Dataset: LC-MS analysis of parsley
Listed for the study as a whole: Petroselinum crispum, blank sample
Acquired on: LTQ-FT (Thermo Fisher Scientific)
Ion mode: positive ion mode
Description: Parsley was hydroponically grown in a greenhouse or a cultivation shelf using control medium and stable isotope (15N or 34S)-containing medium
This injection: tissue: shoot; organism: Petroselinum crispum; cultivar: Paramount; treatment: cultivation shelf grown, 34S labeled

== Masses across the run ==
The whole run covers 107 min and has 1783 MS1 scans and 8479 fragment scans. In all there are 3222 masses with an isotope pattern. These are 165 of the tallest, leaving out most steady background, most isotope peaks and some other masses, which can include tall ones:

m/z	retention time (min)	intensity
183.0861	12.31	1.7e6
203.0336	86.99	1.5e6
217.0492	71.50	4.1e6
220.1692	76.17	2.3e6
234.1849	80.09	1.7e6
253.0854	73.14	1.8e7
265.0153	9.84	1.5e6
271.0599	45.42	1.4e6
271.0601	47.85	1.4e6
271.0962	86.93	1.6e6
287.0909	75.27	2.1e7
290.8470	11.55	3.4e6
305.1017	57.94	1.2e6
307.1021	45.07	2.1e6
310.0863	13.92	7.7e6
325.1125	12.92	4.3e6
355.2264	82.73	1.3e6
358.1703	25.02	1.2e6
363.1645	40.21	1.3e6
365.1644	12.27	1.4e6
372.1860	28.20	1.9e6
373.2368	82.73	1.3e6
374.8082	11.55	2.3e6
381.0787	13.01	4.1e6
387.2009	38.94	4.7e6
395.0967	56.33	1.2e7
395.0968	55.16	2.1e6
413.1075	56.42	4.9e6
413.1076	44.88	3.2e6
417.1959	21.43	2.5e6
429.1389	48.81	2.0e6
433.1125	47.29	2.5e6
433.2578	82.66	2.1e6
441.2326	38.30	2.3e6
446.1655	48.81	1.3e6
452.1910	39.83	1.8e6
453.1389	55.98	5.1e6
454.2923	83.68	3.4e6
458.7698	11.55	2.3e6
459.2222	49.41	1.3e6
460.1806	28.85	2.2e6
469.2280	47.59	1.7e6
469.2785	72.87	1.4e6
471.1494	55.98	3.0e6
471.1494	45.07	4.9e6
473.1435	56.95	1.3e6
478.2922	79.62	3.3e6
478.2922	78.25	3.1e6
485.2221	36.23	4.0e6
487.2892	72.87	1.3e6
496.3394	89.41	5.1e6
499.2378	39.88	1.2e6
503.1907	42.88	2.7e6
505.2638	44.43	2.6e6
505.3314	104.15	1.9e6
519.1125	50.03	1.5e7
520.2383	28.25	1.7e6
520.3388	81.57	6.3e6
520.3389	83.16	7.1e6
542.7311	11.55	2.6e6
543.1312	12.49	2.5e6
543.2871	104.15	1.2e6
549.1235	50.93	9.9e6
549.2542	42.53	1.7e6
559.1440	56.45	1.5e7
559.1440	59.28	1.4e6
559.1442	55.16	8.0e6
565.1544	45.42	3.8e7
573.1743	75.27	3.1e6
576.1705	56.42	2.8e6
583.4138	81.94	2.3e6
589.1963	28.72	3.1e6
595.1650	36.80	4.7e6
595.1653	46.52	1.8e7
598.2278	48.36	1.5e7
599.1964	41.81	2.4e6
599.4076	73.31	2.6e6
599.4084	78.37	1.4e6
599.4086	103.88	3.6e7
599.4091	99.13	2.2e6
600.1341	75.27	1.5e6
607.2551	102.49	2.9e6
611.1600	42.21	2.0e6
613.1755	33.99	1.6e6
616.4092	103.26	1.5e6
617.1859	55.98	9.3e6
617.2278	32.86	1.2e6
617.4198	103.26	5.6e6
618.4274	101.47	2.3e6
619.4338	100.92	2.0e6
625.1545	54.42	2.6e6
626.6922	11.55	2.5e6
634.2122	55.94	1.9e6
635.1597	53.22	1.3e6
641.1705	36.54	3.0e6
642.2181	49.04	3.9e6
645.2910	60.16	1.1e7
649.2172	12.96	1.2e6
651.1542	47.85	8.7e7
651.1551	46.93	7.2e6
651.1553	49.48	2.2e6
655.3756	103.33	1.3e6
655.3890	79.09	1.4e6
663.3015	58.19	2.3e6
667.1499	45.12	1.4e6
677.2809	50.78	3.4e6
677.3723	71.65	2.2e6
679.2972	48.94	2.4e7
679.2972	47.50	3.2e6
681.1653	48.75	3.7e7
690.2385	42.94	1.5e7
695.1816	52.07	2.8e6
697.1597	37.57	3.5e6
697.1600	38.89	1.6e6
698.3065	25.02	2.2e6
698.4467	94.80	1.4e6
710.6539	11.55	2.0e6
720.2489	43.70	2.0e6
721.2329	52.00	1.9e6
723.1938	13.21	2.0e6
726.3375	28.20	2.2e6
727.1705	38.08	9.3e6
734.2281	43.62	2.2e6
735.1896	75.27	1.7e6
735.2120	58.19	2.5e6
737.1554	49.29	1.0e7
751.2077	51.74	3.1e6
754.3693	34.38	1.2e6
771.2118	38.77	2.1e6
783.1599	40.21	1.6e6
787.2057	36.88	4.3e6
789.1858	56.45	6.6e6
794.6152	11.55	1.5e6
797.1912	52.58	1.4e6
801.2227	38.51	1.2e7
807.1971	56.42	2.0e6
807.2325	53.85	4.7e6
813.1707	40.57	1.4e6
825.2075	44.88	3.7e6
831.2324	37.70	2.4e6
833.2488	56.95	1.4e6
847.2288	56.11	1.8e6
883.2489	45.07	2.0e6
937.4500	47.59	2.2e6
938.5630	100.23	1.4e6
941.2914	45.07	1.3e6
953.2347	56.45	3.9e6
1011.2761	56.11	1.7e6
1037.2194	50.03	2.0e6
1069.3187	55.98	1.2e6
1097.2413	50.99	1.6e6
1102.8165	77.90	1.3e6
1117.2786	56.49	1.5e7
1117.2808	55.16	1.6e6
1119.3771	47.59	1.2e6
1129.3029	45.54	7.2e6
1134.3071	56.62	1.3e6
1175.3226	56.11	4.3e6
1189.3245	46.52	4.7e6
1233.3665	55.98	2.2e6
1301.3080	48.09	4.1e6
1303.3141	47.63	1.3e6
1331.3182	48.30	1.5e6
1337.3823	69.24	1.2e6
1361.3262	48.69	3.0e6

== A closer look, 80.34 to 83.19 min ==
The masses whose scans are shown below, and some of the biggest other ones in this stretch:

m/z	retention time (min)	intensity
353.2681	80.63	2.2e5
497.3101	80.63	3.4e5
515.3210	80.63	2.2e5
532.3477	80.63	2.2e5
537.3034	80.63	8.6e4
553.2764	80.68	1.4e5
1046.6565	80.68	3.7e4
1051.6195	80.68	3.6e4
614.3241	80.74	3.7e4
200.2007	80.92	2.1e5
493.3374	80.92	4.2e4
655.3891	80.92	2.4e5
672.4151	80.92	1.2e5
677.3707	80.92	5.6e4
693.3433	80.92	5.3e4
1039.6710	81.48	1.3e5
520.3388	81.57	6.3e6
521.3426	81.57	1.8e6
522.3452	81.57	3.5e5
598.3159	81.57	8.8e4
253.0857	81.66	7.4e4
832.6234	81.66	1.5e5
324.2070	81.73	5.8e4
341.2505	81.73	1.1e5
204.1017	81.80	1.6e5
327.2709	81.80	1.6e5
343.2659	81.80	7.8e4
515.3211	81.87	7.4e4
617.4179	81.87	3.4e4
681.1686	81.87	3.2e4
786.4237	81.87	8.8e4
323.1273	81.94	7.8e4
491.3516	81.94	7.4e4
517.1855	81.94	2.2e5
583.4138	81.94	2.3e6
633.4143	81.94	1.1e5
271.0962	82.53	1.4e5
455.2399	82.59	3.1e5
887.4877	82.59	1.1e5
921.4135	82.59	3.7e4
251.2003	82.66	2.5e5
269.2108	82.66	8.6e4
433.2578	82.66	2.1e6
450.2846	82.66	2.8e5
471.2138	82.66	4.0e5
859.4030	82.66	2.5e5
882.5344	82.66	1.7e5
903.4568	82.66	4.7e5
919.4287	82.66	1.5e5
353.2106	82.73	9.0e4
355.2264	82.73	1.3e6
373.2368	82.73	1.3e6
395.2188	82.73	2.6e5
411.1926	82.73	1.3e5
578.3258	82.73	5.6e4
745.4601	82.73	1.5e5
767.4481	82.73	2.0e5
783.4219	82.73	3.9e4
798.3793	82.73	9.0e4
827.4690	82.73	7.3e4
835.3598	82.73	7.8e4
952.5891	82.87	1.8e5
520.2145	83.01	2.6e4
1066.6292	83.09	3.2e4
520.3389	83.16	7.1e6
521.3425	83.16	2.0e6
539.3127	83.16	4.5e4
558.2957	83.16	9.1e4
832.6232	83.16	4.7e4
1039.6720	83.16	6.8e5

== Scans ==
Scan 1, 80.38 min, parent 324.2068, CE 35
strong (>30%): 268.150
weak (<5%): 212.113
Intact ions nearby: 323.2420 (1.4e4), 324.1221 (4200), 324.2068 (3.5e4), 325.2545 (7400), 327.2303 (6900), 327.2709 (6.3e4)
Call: Ion formula probably C20H26N3O+. A better scan would help confirm this. Some main peaks are unassigned, so the spectrum may be mixed.

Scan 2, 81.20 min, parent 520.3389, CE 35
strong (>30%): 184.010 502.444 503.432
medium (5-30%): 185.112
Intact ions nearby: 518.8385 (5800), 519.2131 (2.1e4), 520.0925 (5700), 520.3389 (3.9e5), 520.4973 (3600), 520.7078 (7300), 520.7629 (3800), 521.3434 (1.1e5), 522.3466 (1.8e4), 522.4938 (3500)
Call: Ion formula probably C26H51NO7P+. A better scan would help confirm this. Some main peaks are unassigned, so the spectrum may be mixed.

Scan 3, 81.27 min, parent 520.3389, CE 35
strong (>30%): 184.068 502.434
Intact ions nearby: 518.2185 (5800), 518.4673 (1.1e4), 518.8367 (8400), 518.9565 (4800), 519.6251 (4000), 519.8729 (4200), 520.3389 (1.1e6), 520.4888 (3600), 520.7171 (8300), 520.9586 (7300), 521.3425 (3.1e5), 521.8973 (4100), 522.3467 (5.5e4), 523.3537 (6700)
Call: Ion formula probably C26H51NO7P+. A better scan would help confirm this. Some main peaks are unassigned, so the spectrum may be mixed.

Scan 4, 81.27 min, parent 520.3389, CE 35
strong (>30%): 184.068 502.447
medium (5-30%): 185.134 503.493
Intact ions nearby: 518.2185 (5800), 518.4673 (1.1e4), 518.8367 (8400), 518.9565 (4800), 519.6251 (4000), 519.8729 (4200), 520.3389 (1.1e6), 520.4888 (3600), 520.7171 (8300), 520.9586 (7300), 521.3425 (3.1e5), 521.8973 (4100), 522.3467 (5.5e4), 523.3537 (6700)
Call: The ion is C26H51NO7P+. Some main peaks are unassigned, so the spectrum may be mixed.

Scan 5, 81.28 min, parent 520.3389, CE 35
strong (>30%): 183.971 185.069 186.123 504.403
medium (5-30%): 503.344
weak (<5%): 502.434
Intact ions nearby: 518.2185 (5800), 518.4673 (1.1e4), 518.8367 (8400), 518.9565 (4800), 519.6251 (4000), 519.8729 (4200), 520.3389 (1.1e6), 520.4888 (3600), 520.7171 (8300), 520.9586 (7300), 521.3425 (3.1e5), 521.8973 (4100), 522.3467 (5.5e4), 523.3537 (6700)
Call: Ion formula probably C26H51NO7P+. A better scan would help confirm this. Some main peaks are unassigned, so the spectrum may be mixed.

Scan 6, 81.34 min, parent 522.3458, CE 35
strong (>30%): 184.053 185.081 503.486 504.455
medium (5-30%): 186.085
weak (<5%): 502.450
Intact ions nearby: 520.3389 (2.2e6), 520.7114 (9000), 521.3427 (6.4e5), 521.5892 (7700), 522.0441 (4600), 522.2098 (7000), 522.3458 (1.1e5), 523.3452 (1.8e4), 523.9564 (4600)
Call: Ion formula probably C26H51NO7P+. What was isolated is the M+2 isotope of that ion.

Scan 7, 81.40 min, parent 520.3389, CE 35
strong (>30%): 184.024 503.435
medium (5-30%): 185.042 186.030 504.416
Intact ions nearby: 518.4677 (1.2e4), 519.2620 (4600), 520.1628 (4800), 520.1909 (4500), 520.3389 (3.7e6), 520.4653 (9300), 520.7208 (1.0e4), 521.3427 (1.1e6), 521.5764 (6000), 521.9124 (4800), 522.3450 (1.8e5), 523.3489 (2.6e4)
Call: Ion formula probably C26H51NO7P+. A better scan would help confirm this. Some main peaks are unassigned, so the spectrum may be mixed.

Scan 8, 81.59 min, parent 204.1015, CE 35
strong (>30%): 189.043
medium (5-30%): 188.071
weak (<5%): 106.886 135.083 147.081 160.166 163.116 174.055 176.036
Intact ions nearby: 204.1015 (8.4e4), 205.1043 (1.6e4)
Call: Ion formula probably C12H14NO2+. A better scan would help confirm this. Some main peaks are unassigned, so the spectrum may be mixed.

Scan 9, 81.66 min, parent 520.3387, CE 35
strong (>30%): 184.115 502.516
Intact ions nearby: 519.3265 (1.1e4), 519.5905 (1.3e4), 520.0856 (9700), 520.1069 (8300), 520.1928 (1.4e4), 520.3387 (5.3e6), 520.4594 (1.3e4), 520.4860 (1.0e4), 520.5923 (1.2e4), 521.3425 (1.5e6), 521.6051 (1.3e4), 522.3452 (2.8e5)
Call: Ion formula probably C26H51NO7P+. A better scan would help confirm this. Some main peaks are unassigned, so the spectrum may be mixed.

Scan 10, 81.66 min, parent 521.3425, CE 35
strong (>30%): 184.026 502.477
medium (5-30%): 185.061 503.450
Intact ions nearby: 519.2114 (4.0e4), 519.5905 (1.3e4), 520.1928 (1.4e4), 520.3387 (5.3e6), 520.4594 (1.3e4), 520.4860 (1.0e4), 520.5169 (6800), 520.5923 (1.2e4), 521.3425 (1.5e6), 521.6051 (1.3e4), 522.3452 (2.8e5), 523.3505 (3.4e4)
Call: Ion formula probably C26H51NO7P+. What was isolated is the M+1 isotope of that ion.

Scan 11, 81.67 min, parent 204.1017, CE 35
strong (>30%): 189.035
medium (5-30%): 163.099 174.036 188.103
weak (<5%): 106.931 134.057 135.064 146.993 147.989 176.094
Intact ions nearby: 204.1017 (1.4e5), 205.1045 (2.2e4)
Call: Ion formula probably C12H14NO2+. A better scan would help confirm this. Some main peaks are unassigned, so the spectrum may be mixed.

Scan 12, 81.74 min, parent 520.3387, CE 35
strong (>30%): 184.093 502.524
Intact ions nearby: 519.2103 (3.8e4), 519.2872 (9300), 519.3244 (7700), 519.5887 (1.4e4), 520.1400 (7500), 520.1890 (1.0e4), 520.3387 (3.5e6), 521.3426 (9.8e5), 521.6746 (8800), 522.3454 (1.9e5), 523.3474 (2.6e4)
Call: Ion formula probably C26H51NO7P+. A better scan would help confirm this.

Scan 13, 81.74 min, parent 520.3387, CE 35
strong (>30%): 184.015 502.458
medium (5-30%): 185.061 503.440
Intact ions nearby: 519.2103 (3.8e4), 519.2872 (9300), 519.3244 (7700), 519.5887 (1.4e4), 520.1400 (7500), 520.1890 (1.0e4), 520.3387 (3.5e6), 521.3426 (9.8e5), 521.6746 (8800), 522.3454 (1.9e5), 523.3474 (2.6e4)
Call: A weak lead: LPC 18:2, C26H50NO7P, [M+H]+. A better scan would help confirm this.

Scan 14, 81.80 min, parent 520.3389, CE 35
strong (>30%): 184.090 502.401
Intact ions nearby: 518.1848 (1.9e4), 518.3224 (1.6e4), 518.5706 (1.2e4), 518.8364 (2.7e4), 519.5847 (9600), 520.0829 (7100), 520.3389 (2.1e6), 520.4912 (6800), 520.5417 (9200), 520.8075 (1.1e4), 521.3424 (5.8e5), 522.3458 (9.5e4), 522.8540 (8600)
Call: Ion formula probably C26H51NO7P+. A better scan would help confirm this.

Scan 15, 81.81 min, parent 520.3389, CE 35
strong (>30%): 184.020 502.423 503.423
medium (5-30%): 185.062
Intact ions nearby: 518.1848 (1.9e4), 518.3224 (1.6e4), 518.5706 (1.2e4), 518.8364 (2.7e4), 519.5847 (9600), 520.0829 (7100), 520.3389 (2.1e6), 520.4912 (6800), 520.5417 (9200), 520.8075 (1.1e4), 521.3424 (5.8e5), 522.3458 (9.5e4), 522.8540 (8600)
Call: Ion formula probably C26H51NO7P+. A better scan would help confirm this. Some main peaks are unassigned, so the spectrum may be mixed.

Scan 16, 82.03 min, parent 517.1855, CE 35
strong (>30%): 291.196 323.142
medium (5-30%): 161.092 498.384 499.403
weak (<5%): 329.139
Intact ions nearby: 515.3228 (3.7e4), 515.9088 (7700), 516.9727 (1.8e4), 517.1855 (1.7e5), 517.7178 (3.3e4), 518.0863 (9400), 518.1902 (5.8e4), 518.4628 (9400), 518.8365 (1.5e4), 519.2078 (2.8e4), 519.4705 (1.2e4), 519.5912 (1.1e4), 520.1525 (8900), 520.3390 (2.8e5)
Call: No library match. Ranked ion formulas (unconfirmed): C30H29O8+ 0.71.

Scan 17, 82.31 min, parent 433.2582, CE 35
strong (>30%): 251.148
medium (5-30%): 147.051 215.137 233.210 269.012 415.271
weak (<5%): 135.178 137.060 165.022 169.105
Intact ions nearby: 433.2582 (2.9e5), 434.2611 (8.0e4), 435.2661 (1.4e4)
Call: Ion formula probably C25H37O6+. A better scan would help confirm this.

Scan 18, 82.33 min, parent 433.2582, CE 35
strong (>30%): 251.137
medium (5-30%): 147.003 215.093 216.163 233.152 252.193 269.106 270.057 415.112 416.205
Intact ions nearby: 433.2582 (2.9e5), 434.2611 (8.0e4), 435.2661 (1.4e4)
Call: Ion formula probably C25H37O6+. A better scan would help confirm this. Some main peaks are unassigned, so the spectrum may be mixed.

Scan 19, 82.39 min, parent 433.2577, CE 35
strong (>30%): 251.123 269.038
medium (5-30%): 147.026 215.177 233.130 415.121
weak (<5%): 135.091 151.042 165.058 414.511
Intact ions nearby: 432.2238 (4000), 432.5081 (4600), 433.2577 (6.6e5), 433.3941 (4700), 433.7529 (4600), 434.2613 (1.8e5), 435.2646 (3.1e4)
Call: Ion formula probably C25H37O6+. A better scan would help confirm this. Some main peaks are unassigned, so the spectrum may be mixed.

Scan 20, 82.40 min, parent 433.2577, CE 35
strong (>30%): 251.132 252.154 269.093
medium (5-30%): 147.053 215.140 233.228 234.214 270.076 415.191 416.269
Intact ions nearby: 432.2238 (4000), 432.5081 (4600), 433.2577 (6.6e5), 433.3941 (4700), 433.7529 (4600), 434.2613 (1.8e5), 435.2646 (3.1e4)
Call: Ion formula probably C25H37O6+. A better scan would help confirm this. Some main peaks are unassigned, so the spectrum may be mixed.

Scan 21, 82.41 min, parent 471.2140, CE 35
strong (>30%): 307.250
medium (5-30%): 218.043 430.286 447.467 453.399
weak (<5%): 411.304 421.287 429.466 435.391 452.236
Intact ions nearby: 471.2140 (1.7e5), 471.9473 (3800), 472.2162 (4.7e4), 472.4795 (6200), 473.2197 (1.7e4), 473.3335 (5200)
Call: Comes out with scan 17, and the two masses fit one molecule, C25H36O6, as [M+H]+ there and [M+K]+ here. The ion is then C25H36KO6+.

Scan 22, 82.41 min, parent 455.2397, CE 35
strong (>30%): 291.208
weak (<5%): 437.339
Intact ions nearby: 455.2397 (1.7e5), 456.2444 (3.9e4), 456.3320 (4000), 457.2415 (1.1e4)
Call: Elutes with scan 17, and the two masses fit one molecule, C25H36O6, as [M+H]+ there and [M+Na]+ here. The ion is then C25H36NaO6+.

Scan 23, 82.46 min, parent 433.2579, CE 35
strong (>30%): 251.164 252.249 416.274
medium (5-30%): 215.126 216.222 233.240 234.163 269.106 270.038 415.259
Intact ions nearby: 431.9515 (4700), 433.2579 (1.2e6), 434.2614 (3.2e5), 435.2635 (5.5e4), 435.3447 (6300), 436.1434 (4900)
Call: Ion formula probably C25H37O6+. Some main peaks are unassigned, so the spectrum may be mixed.

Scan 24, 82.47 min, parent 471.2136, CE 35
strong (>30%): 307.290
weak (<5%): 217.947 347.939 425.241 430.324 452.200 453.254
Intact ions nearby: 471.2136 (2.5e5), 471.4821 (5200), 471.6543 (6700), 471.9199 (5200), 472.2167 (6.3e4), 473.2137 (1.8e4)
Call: Comes out with scan 17, and the two masses fit one molecule, C25H36O6, as [M+H]+ there and [M+K]+ here. The ion is then C25H36KO6+.

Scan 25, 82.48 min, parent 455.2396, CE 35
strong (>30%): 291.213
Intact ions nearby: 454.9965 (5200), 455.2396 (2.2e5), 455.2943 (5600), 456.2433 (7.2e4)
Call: Elutes with scan 17, and the two masses fit one molecule, C25H36O6, as [M+H]+ there and [M+Na]+ here. So this ion is probably C25H36NaO6+.

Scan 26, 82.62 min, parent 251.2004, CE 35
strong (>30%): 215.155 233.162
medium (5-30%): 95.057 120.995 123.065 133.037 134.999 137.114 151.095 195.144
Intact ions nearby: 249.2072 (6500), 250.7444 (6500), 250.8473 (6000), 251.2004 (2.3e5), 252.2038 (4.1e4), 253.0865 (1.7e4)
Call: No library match. No formula scored well.

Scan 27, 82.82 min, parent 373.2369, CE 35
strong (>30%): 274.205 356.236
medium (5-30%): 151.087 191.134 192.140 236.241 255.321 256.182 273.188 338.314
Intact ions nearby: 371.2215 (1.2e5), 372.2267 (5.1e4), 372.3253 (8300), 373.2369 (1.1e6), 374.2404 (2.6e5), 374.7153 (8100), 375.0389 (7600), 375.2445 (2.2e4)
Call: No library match. No formula scored well.

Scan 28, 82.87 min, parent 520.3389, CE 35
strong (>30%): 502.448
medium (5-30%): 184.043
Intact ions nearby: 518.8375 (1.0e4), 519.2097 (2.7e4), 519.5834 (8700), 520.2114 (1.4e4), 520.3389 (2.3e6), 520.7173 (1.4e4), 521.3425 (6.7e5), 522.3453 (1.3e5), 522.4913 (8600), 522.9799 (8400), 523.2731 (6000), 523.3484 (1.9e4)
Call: Ion formula probably C26H51NO7P+. A better scan would help confirm this. Some main peaks are unassigned, so the spectrum may be mixed.

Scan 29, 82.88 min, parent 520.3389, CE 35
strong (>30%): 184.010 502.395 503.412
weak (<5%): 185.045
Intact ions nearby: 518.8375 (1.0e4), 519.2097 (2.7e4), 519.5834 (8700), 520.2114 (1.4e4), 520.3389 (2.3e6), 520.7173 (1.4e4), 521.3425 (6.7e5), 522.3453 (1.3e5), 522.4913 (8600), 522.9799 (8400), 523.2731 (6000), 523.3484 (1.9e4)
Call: Ion formula probably C26H51NO7P+. A better scan would help confirm this. Some main peaks are unassigned, so the spectrum may be mixed.

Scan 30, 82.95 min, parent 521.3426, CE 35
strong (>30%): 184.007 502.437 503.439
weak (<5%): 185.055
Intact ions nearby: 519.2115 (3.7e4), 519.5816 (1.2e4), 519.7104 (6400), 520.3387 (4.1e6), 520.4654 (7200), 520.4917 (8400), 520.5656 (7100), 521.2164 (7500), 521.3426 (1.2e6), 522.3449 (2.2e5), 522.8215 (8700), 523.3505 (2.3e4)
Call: Ion formula probably C26H51NO7P+. What was isolated is the M+1 isotope of that ion.

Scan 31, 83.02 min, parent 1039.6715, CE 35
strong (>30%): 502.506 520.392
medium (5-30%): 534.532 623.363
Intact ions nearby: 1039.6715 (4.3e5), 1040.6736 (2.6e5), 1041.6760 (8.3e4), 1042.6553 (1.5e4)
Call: Comes out with scan 28, and the two masses fit one molecule, C26H50NO7P, as [M+H]+ there and [2M+H]+ here. So this ion is probably C52H101N2O14P2+.

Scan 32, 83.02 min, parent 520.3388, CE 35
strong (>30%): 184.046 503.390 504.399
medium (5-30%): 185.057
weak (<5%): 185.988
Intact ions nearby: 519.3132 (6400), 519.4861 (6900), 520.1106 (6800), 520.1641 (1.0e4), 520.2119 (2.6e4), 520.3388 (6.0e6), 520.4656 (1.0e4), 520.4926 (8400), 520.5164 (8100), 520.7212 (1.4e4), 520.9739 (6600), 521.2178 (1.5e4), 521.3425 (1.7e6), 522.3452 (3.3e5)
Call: Ion formula probably C26H51NO7P+. A better scan would help confirm this. Some main peaks are unassigned, so the spectrum may be mixed.

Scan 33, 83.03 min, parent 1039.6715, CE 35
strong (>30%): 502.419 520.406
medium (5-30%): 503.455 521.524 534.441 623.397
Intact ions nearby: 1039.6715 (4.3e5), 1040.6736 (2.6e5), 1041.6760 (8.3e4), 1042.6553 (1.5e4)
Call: Appears at about the same time as scan 28, and the two masses fit one molecule, C26H50NO7P, as [M+H]+ there and [2M+H]+ here. That would make the ion C52H101N2O14P2+.

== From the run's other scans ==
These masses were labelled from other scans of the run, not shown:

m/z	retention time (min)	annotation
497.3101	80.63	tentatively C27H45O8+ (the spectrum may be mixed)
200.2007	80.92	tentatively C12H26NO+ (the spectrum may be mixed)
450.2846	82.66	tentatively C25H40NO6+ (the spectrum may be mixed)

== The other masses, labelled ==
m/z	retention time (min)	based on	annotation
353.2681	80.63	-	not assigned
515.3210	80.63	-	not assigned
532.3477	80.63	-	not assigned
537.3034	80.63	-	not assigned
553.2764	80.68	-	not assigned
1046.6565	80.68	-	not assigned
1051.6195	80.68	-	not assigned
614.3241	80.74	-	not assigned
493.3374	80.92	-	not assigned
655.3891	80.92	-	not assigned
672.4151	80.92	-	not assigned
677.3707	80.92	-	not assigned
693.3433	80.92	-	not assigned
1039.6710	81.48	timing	probably [2M+H]+ of the molecule that gives 520.3388 (tentatively LPC 18:2)
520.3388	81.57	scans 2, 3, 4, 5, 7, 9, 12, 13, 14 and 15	tentatively LPC 18:2, C26H50NO7P [M+H]+
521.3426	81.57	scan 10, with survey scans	probably an isotope peak of 520.3388
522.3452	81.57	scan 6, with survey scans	probably an isotope peak of 520.3388
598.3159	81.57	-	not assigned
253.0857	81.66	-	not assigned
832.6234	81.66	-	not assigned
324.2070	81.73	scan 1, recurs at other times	tentatively C20H26N3O+ (the spectrum may be mixed) (perhaps background, or a peak's tail)
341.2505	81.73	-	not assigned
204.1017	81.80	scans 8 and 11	tentatively C12H14NO2+ (the spectrum may be mixed)
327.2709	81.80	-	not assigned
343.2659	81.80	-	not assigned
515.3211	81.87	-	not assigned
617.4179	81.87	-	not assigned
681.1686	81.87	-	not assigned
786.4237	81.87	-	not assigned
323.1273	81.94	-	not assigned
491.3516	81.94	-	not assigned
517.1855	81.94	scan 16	not assigned
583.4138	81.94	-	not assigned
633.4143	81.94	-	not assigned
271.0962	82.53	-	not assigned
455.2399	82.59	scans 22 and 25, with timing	probably [M+Na]+ of the molecule that gives 433.2578 (tentatively C25H36O6)
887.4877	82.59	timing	probably [2M+Na]+ of the molecule that gives 433.2578 (tentatively C25H36O6)
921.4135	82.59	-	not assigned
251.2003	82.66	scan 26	not assigned
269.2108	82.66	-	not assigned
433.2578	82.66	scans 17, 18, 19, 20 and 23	tentatively C25H37O6+, which with 455.2399, 471.2138, 887.4877 and 882.5344 fits [M+H]+ of C25H36O6
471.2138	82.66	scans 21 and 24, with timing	probably [M+K]+ of the molecule that gives 433.2578 (tentatively C25H36O6)
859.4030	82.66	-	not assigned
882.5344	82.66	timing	probably [2M+NH4]+ of the molecule that gives 433.2578 (tentatively C25H36O6)
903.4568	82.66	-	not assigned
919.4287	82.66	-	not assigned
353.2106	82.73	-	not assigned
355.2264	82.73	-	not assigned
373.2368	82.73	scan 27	not assigned
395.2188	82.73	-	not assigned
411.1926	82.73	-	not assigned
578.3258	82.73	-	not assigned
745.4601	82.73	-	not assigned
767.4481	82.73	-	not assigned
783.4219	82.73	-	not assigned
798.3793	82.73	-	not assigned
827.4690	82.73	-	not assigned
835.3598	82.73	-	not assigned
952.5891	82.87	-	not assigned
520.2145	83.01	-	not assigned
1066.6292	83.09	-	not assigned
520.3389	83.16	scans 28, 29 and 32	tentatively C26H51NO7P+ (the spectrum may be mixed), which with 558.2957 and 1039.6720 fits [M+H]+ of C26H50NO7P
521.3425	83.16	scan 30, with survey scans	probably an isotope peak of 520.3389
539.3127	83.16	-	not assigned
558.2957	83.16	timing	probably [M+K]+ of the molecule that gives 520.3389 (tentatively C26H50NO7P)
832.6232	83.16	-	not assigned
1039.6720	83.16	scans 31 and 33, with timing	probably [2M+H]+ of the molecule that gives 520.3389 (tentatively C26H50NO7P)

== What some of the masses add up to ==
- At 81.57 min, 2 masses probably come from one molecule, tentatively LPC 18:2 (C26H50NO7P): 520.3388 [M+H]+ and 1039.6710 [2M+H]+.
- At 82.66 min, 5 masses probably come from one molecule, C25H36O6: 433.2578 [M+H]+, 455.2399 [M+Na]+, 471.2138 [M+K]+, 887.4877 [2M+Na]+ and 882.5344 [2M+NH4]+.
- At 83.16 min, 3 masses probably come from one molecule, C26H50NO7P: 520.3389 [M+H]+, 558.2957 [M+K]+ and 1039.6720 [2M+H]+.